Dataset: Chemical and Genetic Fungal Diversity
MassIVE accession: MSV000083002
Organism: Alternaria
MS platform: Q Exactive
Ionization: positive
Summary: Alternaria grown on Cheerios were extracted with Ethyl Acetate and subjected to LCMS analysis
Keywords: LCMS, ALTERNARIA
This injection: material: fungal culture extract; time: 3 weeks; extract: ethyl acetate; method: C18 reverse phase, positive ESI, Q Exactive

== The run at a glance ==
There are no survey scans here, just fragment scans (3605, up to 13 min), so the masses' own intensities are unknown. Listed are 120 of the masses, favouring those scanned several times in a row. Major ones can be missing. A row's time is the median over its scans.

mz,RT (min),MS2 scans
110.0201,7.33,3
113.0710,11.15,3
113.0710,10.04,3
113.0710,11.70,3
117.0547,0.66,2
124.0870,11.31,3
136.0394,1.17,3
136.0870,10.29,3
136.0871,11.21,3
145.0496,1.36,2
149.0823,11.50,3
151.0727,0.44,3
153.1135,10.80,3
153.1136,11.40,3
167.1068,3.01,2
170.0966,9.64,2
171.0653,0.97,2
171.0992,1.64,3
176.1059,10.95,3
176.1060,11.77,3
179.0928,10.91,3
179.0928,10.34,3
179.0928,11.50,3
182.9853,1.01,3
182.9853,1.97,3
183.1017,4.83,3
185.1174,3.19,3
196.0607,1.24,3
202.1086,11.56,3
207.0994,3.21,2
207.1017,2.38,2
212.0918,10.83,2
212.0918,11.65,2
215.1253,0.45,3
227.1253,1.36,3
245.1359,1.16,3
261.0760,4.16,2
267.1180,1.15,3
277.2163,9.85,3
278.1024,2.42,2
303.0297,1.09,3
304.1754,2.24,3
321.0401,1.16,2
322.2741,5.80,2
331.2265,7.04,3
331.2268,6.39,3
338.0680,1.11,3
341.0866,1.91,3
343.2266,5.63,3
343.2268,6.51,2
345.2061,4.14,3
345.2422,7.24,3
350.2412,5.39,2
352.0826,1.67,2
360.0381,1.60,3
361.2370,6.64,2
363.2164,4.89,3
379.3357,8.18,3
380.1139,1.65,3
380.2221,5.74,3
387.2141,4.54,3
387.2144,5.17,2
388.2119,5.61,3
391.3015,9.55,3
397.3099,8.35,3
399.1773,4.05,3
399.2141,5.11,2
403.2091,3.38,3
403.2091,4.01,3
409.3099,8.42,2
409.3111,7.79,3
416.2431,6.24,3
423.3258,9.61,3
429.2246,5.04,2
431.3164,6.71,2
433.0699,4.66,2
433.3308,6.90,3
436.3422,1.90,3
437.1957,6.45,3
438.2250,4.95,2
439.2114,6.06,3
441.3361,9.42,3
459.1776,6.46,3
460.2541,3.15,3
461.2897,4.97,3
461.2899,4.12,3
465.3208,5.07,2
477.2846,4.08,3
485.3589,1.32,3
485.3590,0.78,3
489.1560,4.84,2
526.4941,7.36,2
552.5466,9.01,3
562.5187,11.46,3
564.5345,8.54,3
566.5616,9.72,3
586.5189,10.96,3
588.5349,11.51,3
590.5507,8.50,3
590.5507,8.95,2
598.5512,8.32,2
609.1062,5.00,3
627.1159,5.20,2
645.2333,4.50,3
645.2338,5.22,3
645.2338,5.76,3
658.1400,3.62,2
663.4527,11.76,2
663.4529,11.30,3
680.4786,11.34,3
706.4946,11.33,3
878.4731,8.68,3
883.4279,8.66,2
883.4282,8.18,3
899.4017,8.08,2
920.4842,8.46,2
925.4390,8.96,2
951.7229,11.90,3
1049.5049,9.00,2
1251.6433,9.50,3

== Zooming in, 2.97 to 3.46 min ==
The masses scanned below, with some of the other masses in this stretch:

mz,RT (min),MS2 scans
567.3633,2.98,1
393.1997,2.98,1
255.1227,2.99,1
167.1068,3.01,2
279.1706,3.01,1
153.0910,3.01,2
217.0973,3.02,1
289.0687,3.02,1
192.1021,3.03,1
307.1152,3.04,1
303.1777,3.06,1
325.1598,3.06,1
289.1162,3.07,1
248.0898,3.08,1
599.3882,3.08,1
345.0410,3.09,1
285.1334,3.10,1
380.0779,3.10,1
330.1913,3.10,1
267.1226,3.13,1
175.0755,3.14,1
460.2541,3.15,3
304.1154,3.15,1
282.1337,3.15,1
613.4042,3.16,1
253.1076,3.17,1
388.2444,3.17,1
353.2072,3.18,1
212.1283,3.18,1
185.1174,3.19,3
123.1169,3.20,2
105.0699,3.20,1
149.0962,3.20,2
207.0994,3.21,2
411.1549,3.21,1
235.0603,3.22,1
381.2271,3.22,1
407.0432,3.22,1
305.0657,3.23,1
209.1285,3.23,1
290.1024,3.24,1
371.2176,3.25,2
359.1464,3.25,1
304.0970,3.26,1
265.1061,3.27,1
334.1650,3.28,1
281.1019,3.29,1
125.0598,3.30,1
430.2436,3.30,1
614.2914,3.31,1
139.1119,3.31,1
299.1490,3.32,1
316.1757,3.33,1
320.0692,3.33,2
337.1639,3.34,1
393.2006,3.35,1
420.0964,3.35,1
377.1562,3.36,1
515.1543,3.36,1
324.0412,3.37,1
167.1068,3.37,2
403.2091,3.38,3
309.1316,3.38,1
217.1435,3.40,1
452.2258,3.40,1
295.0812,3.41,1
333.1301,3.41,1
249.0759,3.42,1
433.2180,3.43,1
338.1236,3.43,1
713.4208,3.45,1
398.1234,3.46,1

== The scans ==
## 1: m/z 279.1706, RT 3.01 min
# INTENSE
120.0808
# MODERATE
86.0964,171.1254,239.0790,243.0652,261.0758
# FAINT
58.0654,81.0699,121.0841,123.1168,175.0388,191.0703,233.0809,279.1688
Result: C15H23N2O3+; most likely C15H22N2O3 as [M+H]+. No structure assigned. Confidence 0.93. Class: Carboxylic acids and derivatives.
Assigned peaks:
58.0654 C3H8N+
81.0699 C6H9+ (C9H14N2O3 lost)
86.0964 C5H12N+ (C10H11NO3 lost)
120.0808 C8H10N+ (C7H13NO3 lost)
123.1168 C9H15+ (C6H8N2O3 lost)
191.0703 C11H11O3+ (C4H12N2 lost)
279.1688 C15H23N2O3+ (precursor)

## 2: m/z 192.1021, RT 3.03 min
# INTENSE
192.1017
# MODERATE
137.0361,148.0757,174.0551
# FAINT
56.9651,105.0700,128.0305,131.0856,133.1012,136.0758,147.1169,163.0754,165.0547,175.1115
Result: Best ion formula, uncertain: C11H14NO2+.

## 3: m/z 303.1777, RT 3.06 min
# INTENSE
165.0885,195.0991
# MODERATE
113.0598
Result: The ion is C11H23N6O4+. Confidence 0.90.
Assigned peaks:
113.0598 C6H9O2+ (C5H14N6O2 lost)
165.0885 C6H9N6+

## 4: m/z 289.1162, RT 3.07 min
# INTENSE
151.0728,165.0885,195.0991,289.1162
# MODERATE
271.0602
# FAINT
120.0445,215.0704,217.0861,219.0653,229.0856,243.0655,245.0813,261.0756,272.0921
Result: Best ion formula, uncertain: C13H18N2NaO4+. Another ion of the same compound would help confirm this. Confidence 0.85.
Assigned peaks:
120.0445 C7H6NO+ (C6H12NNaO3 lost)
151.0728 C7H12NaO2+ (C6H6N2O2 lost)
165.0885 C8H14NaO2+ (C5H4N2O2 lost)
195.0991 C9H16NaO3+ (C4H2N2O lost)
215.0704 C13H11O3+
217.0861 C13H13O3+
219.0653 C12H11O4+
289.1162 C13H18N2NaO4+ (precursor)

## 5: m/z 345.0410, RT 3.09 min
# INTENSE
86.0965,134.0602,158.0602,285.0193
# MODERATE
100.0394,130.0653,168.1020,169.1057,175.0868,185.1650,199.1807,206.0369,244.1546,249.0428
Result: Best ion formula, uncertain: C14H15Cl2N2O4+. Confidence 0.63.
Assigned peaks:
86.0965 C5H12N+
100.0394 C4H6NO2+
130.0653 C9H8N+
134.0602 C8H8NO+
158.0602 C10H8NO+ (C4H7Cl2NO3 lost)
168.1020 C9H14NO2+ (C5HCl2NO2 lost)
175.0868 C10H11N2O+ (C4H4Cl2O3 lost)
206.0369 C11H9ClNO+ (C3H6ClNO3 lost)
249.0428 C12H10ClN2O2+ (C2H5ClO2 lost)
285.0193 C12H11Cl2N2O2+ (C2H4O2 lost)

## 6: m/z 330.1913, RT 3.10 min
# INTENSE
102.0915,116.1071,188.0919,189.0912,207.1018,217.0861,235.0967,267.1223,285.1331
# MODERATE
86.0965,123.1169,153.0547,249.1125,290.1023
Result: The ion is C16H28NO6+. Confidence 0.96.
Assigned peaks:
123.1169 C9H15+
153.0547 C8H9O3+ (C8H19NO3 lost)
188.0919 C8H14NO4+ (C8H14O2 lost)
217.0861 C13H13O3+
235.0967 C13H15O4+
249.1125 C14H17O4+
267.1223 C14H19O5+
285.1331 C14H21O6+ (C2H7N lost)

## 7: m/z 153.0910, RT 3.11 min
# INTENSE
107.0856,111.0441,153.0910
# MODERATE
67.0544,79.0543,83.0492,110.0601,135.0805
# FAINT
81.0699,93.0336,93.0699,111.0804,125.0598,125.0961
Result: The ion is C9H13O2+. Confidence 1.00.
Assigned peaks:
67.0544 C5H7+ (C4H6O2 lost)
79.0543 C6H7+ (C3H6O2 lost)
81.0699 C6H9+ (C3H4O2 lost)
83.0492 C5H7O+ (C4H6O lost)
93.0336 C6H5O+ (C3H8O lost)
93.0699 C7H9+ (C2H4O2 lost)
107.0856 C8H11+ (CH2O2 lost)
111.0441 C6H7O2+ (C3H6 lost)
111.0804 C7H11O+ (C2H2O lost)
125.0598 C7H9O2+ (C2H4 lost)
125.0961 C8H13O+ (CO lost)
135.0805 C9H11O+ (H2O lost)
153.0910 C9H13O2+ (precursor)

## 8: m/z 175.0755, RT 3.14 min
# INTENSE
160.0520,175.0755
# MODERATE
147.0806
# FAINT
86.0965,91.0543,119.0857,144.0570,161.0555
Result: The ion is C11H11O2+. Confidence 1.00.
Assigned peaks:
91.0543 C7H7+ (C4H4O2 lost)
119.0857 C9H11+ (C2O2 lost)
147.0806 C10H11O+ (CO lost)
160.0520 C10H8O2+•
175.0755 C11H11O2+ (precursor)

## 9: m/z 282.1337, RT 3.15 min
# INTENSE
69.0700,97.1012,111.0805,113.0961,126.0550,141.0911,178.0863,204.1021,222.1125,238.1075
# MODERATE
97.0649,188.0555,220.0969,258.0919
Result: C14H20NO5+; most likely C14H19NO5 as [M+H]+. No structure assigned. Confidence 0.93.
Assigned peaks:
69.0700 C5H9+
97.0649 C6H9O+ (C8H11NO4 lost)
97.1012 C7H13+ (C7H7NO5 lost)
111.0805 C7H11O+ (C7H9NO4 lost)
113.0961 C7H13O+ (C7H7NO4 lost)
126.0550 C6H8NO2+ (C8H12O3 lost)
141.0911 C8H13O2+ (C6H7NO3 lost)
178.0863 C10H12NO2+ (C4H8O3 lost)
188.0555 C7H10NO5+ (C7H10 lost)
204.1021 C12H14NO2+ (C2H6O3 lost)
220.0969 C12H14NO3+ (C2H6O2 lost)
222.1125 C12H16NO3+ (C2H4O2 lost)
238.1075 C12H16NO4+ (C2H4O lost)

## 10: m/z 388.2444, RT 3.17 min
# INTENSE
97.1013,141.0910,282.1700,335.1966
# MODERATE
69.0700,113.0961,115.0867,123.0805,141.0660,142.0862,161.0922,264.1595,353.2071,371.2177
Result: C18H34N3O6+; most likely C18H30N2O6 as [M+NH4]+. No structure assigned. Confidence 0.80.
Assigned peaks:
69.0700 C5H9+
97.1013 C7H13+
113.0961 C7H13O+
115.0867 C5H11N2O+
123.0805 C8H11O+
141.0660 C6H9N2O2+
141.0910 C8H13O2+
142.0862 C7H12NO2+
161.0922 C6H13N2O3+
264.1595 C15H22NO3+
282.1700 C15H24NO4+ (C3H10N2O2 lost)
335.1966 C18H27N2O4+ (2 H2O + NH3 lost)
353.2071 C18H29N2O5+ (H2O + NH3 lost)
371.2177 C18H31N2O6+ (NH3 lost)

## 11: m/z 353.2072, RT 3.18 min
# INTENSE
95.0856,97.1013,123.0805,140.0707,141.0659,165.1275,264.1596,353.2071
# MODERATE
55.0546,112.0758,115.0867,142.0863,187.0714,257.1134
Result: Appears at about the same time as scan 10, and together they fit one molecule, C18H30N2O6, as [M+NH4]+ there and [M+H-H2O]+ here. So this ion is probably C18H29N2O5+.
Assigned peaks:
55.0546 C4H7+
95.0856 C7H11+
97.1013 C7H13+
112.0758 C6H10NO+
115.0867 C5H11N2O+
123.0805 C8H11O+
140.0707 C7H10NO2+
141.0659 C6H9N2O2+
142.0863 C7H12NO2+
165.1275 C11H17O+ (C7H12N2O4 lost)
187.0714 C7H11N2O4+ (C11H18O lost)
257.1134 C11H17N2O5+ (C7H12 lost)
264.1596 C15H22NO3+ (C3H7NO2 lost)
353.2071 C18H29N2O5+ (precursor)

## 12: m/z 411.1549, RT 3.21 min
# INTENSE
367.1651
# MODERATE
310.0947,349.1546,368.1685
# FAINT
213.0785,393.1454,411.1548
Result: C22H23N2O6+; most likely C22H22N2O6 as [M+H]+. No structure assigned. Confidence 0.76.
Assigned peaks:
310.0947 C17H14N2O4+•
349.1546 C21H21N2O3+ (CH2O3 lost)
367.1651 C21H23N2O4+ (CO2 lost)
393.1454 C22H21N2O5+ (H2O lost)
411.1548 C22H23N2O6+ (precursor)

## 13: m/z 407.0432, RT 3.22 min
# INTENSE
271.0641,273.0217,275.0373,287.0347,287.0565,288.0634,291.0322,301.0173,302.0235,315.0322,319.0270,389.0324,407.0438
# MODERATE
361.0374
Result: Best ion formula, uncertain: C18H15O9S+. Confidence 0.77.
Assigned peaks:
273.0217 C14H9O4S+ (C4H6O5 lost)
275.0373 C14H11O4S+ (C4H4O5 lost)
288.0634 C15H12O6+•
291.0322 C14H11O5S+ (C4H4O4 lost)
301.0173 C15H9O5S+ (C3H6O4 lost)
315.0322 C16H11O5S+ (C2H4O4 lost)
319.0270 C15H11O6S+ (C3H4O3 lost)
361.0374 C17H13O7S+ (CH2O2 lost)
389.0324 C18H13O8S+ (H2O lost)
407.0438 C18H15O9S+ (precursor)

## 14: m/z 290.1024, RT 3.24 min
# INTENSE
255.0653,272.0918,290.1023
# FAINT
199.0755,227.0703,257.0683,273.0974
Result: The ion is C15H16NO5+. Confidence 1.00.
Assigned peaks:
199.0755 C13H11O2+ (C2H5NO3 lost)
227.0703 C14H11O3+ (CH5NO2 lost)
255.0653 C15H11O4+ (H2O + NH3 lost)
272.0918 C15H14NO4+ (H2O lost)
290.1023 C15H16NO5+ (precursor)

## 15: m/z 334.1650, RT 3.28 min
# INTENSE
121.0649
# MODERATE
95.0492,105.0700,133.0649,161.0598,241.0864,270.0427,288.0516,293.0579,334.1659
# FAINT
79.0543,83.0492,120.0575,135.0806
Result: The ion is C18H24NO5+. Confidence 1.00.
Assigned peaks:
79.0543 C6H7+
83.0492 C5H7O+
95.0492 C6H7O+
105.0700 C8H9+
121.0649 C8H9O+
133.0649 C9H9O+
135.0806 C9H11O+ (C9H13NO4 lost)
161.0598 C10H9O2+ (C8H15NO3 lost)
241.0864 C15H13O3+
334.1659 C18H24NO5+ (precursor)

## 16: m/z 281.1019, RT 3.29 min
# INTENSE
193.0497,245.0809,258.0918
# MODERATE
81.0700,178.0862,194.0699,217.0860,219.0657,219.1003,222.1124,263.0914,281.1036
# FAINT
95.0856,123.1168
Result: C14H17O6+; most likely C14H16O6 as [M+H]+. No structure assigned. Confidence 0.96.
Assigned peaks:
81.0700 C6H9+
95.0856 C7H11+ (C7H6O6 lost)
193.0497 C10H9O4+ (C4H8O2 lost)
217.0860 C13H13O3+ (CH2O2 + H2O lost)
219.0657 C12H11O4+ (C2H6O2 lost)
245.0809 C14H13O4+ (2 H2O lost)
263.0914 C14H15O5+ (H2O lost)
281.1036 C14H17O6+ (precursor)

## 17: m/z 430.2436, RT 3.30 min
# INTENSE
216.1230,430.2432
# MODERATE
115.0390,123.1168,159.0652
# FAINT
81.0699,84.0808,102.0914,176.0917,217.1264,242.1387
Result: The ion is C21H36NO8+. Confidence 0.99. Class: Carboxylic acids and derivatives.
Assigned peaks:
81.0699 C6H9+
84.0808 C5H10N+
102.0914 C5H12NO+
115.0390 C5H7O3+
123.1168 C9H15+
159.0652 C7H11O4+
176.0917 C7H14NO4+
216.1230 C10H18NO4+
242.1387 C12H20NO4+ (C9H16O4 lost)
430.2432 C21H36NO8+ (precursor)

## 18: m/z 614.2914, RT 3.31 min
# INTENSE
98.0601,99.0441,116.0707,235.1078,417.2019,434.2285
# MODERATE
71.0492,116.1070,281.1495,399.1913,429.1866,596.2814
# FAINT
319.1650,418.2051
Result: Best formula C28H43N3O12 as [M+H]+; not identified further.
Assigned peaks:
71.0492 C4H7O+
98.0601 C5H8NO+
99.0441 C5H7O2+
116.0707 C5H10NO2+
116.1070 C6H14NO+
235.1078 C12H15N2O3+
281.1495 C14H21N2O4+
319.1650 C17H23N2O4+
417.2019 C22H29N2O6+ (C6H15NO6 lost)
429.1866 C19H29N2O9+ (C9H15NO3 lost)
434.2285 C22H32N3O6+ (C6H12O6 lost)
596.2814 C28H42N3O11+ (H2O lost)

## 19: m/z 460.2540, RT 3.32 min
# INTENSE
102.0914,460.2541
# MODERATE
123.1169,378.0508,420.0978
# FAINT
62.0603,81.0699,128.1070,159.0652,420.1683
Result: C22H38NO9+; most likely C22H37NO9 as [M+H]+. No structure assigned. A better scan would help confirm this. Confidence 0.74.
Assigned peaks:
62.0603 C2H8NO+
81.0699 C6H9+
102.0914 C5H12NO+
123.1169 C9H15+
128.1070 C7H14NO+
159.0652 C7H11O4+
460.2541 C22H38NO9+ (precursor)
Ranked candidates for C22H37NO9 [M+H]+:
COC(=O)CCC(=O)OCCOC(=O)CCC(=O)OCCN1C(C)(C)CC(O)CC1(C)C (in silico) (0.13)
other (0.87)

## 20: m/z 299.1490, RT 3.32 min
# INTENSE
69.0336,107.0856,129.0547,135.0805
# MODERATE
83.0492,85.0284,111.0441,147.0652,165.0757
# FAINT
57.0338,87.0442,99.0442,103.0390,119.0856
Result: C15H23O6+; most likely C15H22O6 as [M+H]+. No structure assigned. Confidence 0.98.
Assigned peaks:
57.0338 C3H5O+
69.0336 C4H5O+
83.0492 C5H7O+
85.0284 C4H5O2+
87.0442 C4H7O2+
99.0442 C5H7O2+
103.0390 C4H7O3+ (C11H16O3 lost)
107.0856 C8H11+ (C7H12O6 lost)
111.0441 C6H7O2+ (C9H16O4 lost)
119.0856 C9H11+ (C6H12O6 lost)
129.0547 C6H9O3+ (C9H14O3 lost)
135.0805 C9H11O+ (C6H12O5 lost)
147.0652 C6H11O4+ (C9H12O2 lost)
165.0757 C6H13O5+ (C9H10O lost)
Ranked candidates for C15H22O6 [M+H]+:
Cc1ccc(C2OCC(O)C(C(O)C(O)CO)O2)cc1C (0.14)
Cc1ccc(C2OC(CO)C(O)C(C(O)CO)O2)cc1C (0.11)
Cc1ccc(C2OCC(O)C(C(O)C(O)CO)O2)c(C)c1 (0.05)
other (0.70)

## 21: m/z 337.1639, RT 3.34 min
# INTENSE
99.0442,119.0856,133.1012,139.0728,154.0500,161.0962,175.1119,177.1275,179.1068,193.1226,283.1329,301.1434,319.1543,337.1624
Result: Mass differences fit H2O to 319.1543, 2 H2O to 301.1434, 3 H2O to 283.1329, C6H10O5 to 175.1119. By mass alone: 133.1012 C10H13+, 119.0856 C9H11+, 99.0442 C5H7O2+.

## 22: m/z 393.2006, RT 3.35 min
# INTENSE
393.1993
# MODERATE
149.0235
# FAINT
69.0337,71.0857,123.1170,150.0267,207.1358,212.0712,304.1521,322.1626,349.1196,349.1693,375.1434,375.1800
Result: Best ion formula, uncertain: C18H30N2NaO6+. A better scan would help confirm this. Confidence 0.77.
Assigned peaks:
69.0337 C4H5O+
71.0857 C5H11+
123.1170 C9H15+
149.0235 C8H5O3+
207.1358 C11H20NaO2+ (C7H10N2O4 lost)
212.0712 C13H10NO2+
304.1521 C15H23NNaO4+ (C3H7NO2 lost)
322.1626 C15H25NNaO5+ (C3H5NO lost)
393.1993 C18H30N2NaO6+ (precursor)

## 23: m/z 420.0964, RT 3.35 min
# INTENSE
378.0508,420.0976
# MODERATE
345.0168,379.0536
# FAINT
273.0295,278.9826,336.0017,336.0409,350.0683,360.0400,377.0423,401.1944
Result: Probably not a sample metabolite as such: iron adduct ion, FeC18H24N2O6+. Confidence 0.83.

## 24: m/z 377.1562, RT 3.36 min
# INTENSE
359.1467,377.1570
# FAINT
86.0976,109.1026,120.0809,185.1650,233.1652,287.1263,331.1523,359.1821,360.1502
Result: Mass differences fit H2O to 359.1467. By mass alone: 120.0809 C8H10N+.

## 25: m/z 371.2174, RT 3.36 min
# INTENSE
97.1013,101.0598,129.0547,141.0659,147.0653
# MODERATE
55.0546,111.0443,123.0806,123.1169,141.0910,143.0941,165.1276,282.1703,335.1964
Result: Comes out with scan 10, and the two masses fit one molecule, C18H30N2O6, as [M+NH4]+ there and [M+H]+ here. That would make the ion C18H31N2O6+.
Assigned peaks:
55.0546 C4H7+
97.1013 C7H13+
101.0598 C5H9O2+
111.0443 C6H7O2+
123.0806 C8H11O+
123.1169 C9H15+
129.0547 C6H9O3+
141.0659 C6H9N2O2+
141.0910 C8H13O2+
147.0653 C6H11O4+
165.1276 C11H17O+
282.1703 C15H24NO4+ (C3H7NO2 lost)
335.1964 C18H27N2O4+ (2 H2O lost)

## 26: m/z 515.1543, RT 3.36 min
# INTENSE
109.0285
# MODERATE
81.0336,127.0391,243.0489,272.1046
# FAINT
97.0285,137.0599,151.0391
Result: By mass alone: 137.0599 C8H9O2+, 127.0391 C6H7O3+, 109.0285 C6H5O2+, 97.0285 C5H5O2+, 81.0336 C5H5O+.

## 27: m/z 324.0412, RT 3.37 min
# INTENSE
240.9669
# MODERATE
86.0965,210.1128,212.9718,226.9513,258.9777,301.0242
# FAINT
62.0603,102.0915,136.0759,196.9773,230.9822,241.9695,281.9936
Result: By mass alone: 102.0915 C5H12NO+, 86.0965 C5H12N+, 62.0603 C2H8NO+.

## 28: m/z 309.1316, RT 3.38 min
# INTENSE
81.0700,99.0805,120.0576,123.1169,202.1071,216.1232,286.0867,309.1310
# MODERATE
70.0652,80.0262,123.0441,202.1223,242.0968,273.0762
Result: By mass alone: 123.1169 C9H15+, 123.0441 C7H7O2+, 99.0805 C6H11O+, 81.0700 C6H9+, 70.0652 C4H8N+.

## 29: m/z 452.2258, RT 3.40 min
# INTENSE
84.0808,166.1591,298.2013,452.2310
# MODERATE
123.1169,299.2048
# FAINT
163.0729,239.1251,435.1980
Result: [M+Na]+ of C21H35NO8; best candidate, uncertain: COC(=O)CCC(=O)OCCN1C(C)(C)CC(OC(=O)CCC(=O)OC)CC1(C)C. Confidence 0.52.
Assigned peaks:
84.0808 C5H10N+
123.1169 C9H15+
163.0729 C8H12NaO2+
166.1591 C11H20N+
239.1251 C11H20NaO4+
298.2013 C16H28NO4+ (C5H7NaO4 lost)
435.1980 C21H32NaO8+ (NH3 lost)
452.2310 C21H35NNaO8+ (precursor)
Ranked candidates for C21H35NO8 [M+Na]+:
COC(=O)CCC(=O)OCCN1C(C)(C)CC(OC(=O)CCC(=O)OC)CC1(C)C (0.52)
other (0.48)

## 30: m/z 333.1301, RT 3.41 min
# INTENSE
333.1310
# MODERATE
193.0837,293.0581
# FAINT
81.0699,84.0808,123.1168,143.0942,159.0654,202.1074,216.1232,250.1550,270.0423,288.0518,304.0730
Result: By mass alone: 159.0654 C7H11O4+, 123.1168 C9H15+, 84.0808 C5H10N+, 81.0699 C6H9+.

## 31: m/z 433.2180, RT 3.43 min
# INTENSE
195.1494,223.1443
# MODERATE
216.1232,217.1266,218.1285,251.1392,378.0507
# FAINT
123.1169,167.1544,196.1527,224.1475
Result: By mass alone: 167.1544 C10H19N2+, 123.1169 C9H15+.

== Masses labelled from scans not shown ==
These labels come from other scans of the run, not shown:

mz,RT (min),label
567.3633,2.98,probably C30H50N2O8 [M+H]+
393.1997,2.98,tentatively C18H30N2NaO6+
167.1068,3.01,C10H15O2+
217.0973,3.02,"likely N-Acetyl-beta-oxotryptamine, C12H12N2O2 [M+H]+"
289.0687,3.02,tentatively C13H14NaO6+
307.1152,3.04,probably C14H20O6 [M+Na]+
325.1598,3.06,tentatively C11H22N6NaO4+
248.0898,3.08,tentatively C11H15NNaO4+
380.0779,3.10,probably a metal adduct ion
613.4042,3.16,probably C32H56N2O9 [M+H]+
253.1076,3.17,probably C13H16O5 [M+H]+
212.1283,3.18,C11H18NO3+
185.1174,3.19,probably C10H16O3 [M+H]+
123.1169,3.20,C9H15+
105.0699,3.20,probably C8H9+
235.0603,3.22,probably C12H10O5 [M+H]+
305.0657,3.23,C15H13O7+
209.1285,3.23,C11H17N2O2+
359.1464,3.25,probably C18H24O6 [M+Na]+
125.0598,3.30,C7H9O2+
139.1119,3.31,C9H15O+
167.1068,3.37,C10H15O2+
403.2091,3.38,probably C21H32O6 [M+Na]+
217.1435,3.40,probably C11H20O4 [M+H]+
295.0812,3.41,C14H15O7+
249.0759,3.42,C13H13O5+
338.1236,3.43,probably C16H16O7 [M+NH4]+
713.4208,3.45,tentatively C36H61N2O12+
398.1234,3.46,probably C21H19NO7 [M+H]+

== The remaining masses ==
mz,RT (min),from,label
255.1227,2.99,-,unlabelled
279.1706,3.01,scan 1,probably C15H22N2O3 [M+H]+
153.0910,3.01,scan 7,C9H13O2+
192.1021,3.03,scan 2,tentatively C11H14NO2+
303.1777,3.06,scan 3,C11H23N6O4+
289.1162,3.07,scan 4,tentatively C13H18N2NaO4+
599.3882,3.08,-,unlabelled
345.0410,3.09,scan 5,tentatively C14H15Cl2N2O4+
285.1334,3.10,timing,probably [M+H]+ of the molecule that gives 307.1152 (C14H20O6)
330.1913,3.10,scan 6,C16H28NO6+
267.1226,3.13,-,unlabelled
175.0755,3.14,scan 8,C11H11O2+
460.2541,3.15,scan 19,probably C22H37NO9 [M+H]+
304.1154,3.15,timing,probably [M+Na]+ of the molecule that gives 282.1337 (C14H19NO5)
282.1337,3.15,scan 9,probably C14H19NO5 [M+H]+
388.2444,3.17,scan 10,probably C18H30N2O6 [M+NH4]+
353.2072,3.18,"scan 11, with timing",probably [M+H-H2O]+ of the molecule that gives 388.2444 (C18H30N2O6)
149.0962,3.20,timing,probably [M+H-2H2O]+ of the molecule that gives 185.1174 (C10H16O3)
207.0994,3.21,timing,probably [M+Na]+ of the molecule that gives 185.1174 (C10H16O3)
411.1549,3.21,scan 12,probably C22H22N2O6 [M+H]+
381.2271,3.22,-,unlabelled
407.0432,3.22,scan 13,tentatively C18H15O9S+
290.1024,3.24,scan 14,C15H16NO5+
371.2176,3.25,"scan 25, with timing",probably [M+H]+ of the molecule that gives 388.2444 (C18H30N2O6)
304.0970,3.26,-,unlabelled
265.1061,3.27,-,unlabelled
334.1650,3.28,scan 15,C18H24NO5+
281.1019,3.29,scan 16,probably C14H16O6 [M+H]+
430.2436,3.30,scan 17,C21H36NO8+
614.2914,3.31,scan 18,probably C28H43N3O12 [M+H]+
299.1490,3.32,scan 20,probably C15H22O6 [M+H]+
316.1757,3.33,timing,probably [M+NH4]+ of the molecule that gives 299.1490 (C15H22O6)
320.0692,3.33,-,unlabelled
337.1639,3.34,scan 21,unlabelled
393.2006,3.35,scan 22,tentatively C18H30N2NaO6+
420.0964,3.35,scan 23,probably an iron adduct ion
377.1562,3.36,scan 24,unlabelled
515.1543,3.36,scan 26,unlabelled
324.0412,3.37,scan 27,unlabelled
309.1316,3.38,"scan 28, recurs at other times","unlabelled (perhaps background, or a peak's tail)"
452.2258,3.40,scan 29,"tentatively COC(=O)CCC(=O)OCCN1C(C)(C)CC(OC(=O)CCC(=O)OC)CC1(C)C, C21H35NO8 [M+Na]+, usually a lab contaminant"
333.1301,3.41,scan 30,unlabelled
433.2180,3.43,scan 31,unlabelled

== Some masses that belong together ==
- At 3.04 min, 2 masses probably come from one molecule, C14H20O6: 307.1152 [M+Na]+ and 285.1334 [M+H]+.
- At 3.15 min, 2 masses probably come from one molecule, C14H19NO5: 282.1337 [M+H]+ and 304.1154 [M+Na]+.
- At 3.17 min, 3 masses probably come from one molecule, C18H30N2O6: 388.2444 [M+NH4]+, 371.2176 [M+H]+ and 353.2072 [M+H-H2O]+.
- At 3.19 min, 3 masses probably come from one molecule, C10H16O3: 185.1174 [M+H]+, 207.0994 [M+Na]+ and 149.0962 [M+H-2H2O]+.
- At 3.32 min, 2 masses probably come from one molecule, C15H22O6: 299.1490 [M+H]+ and 316.1757 [M+NH4]+.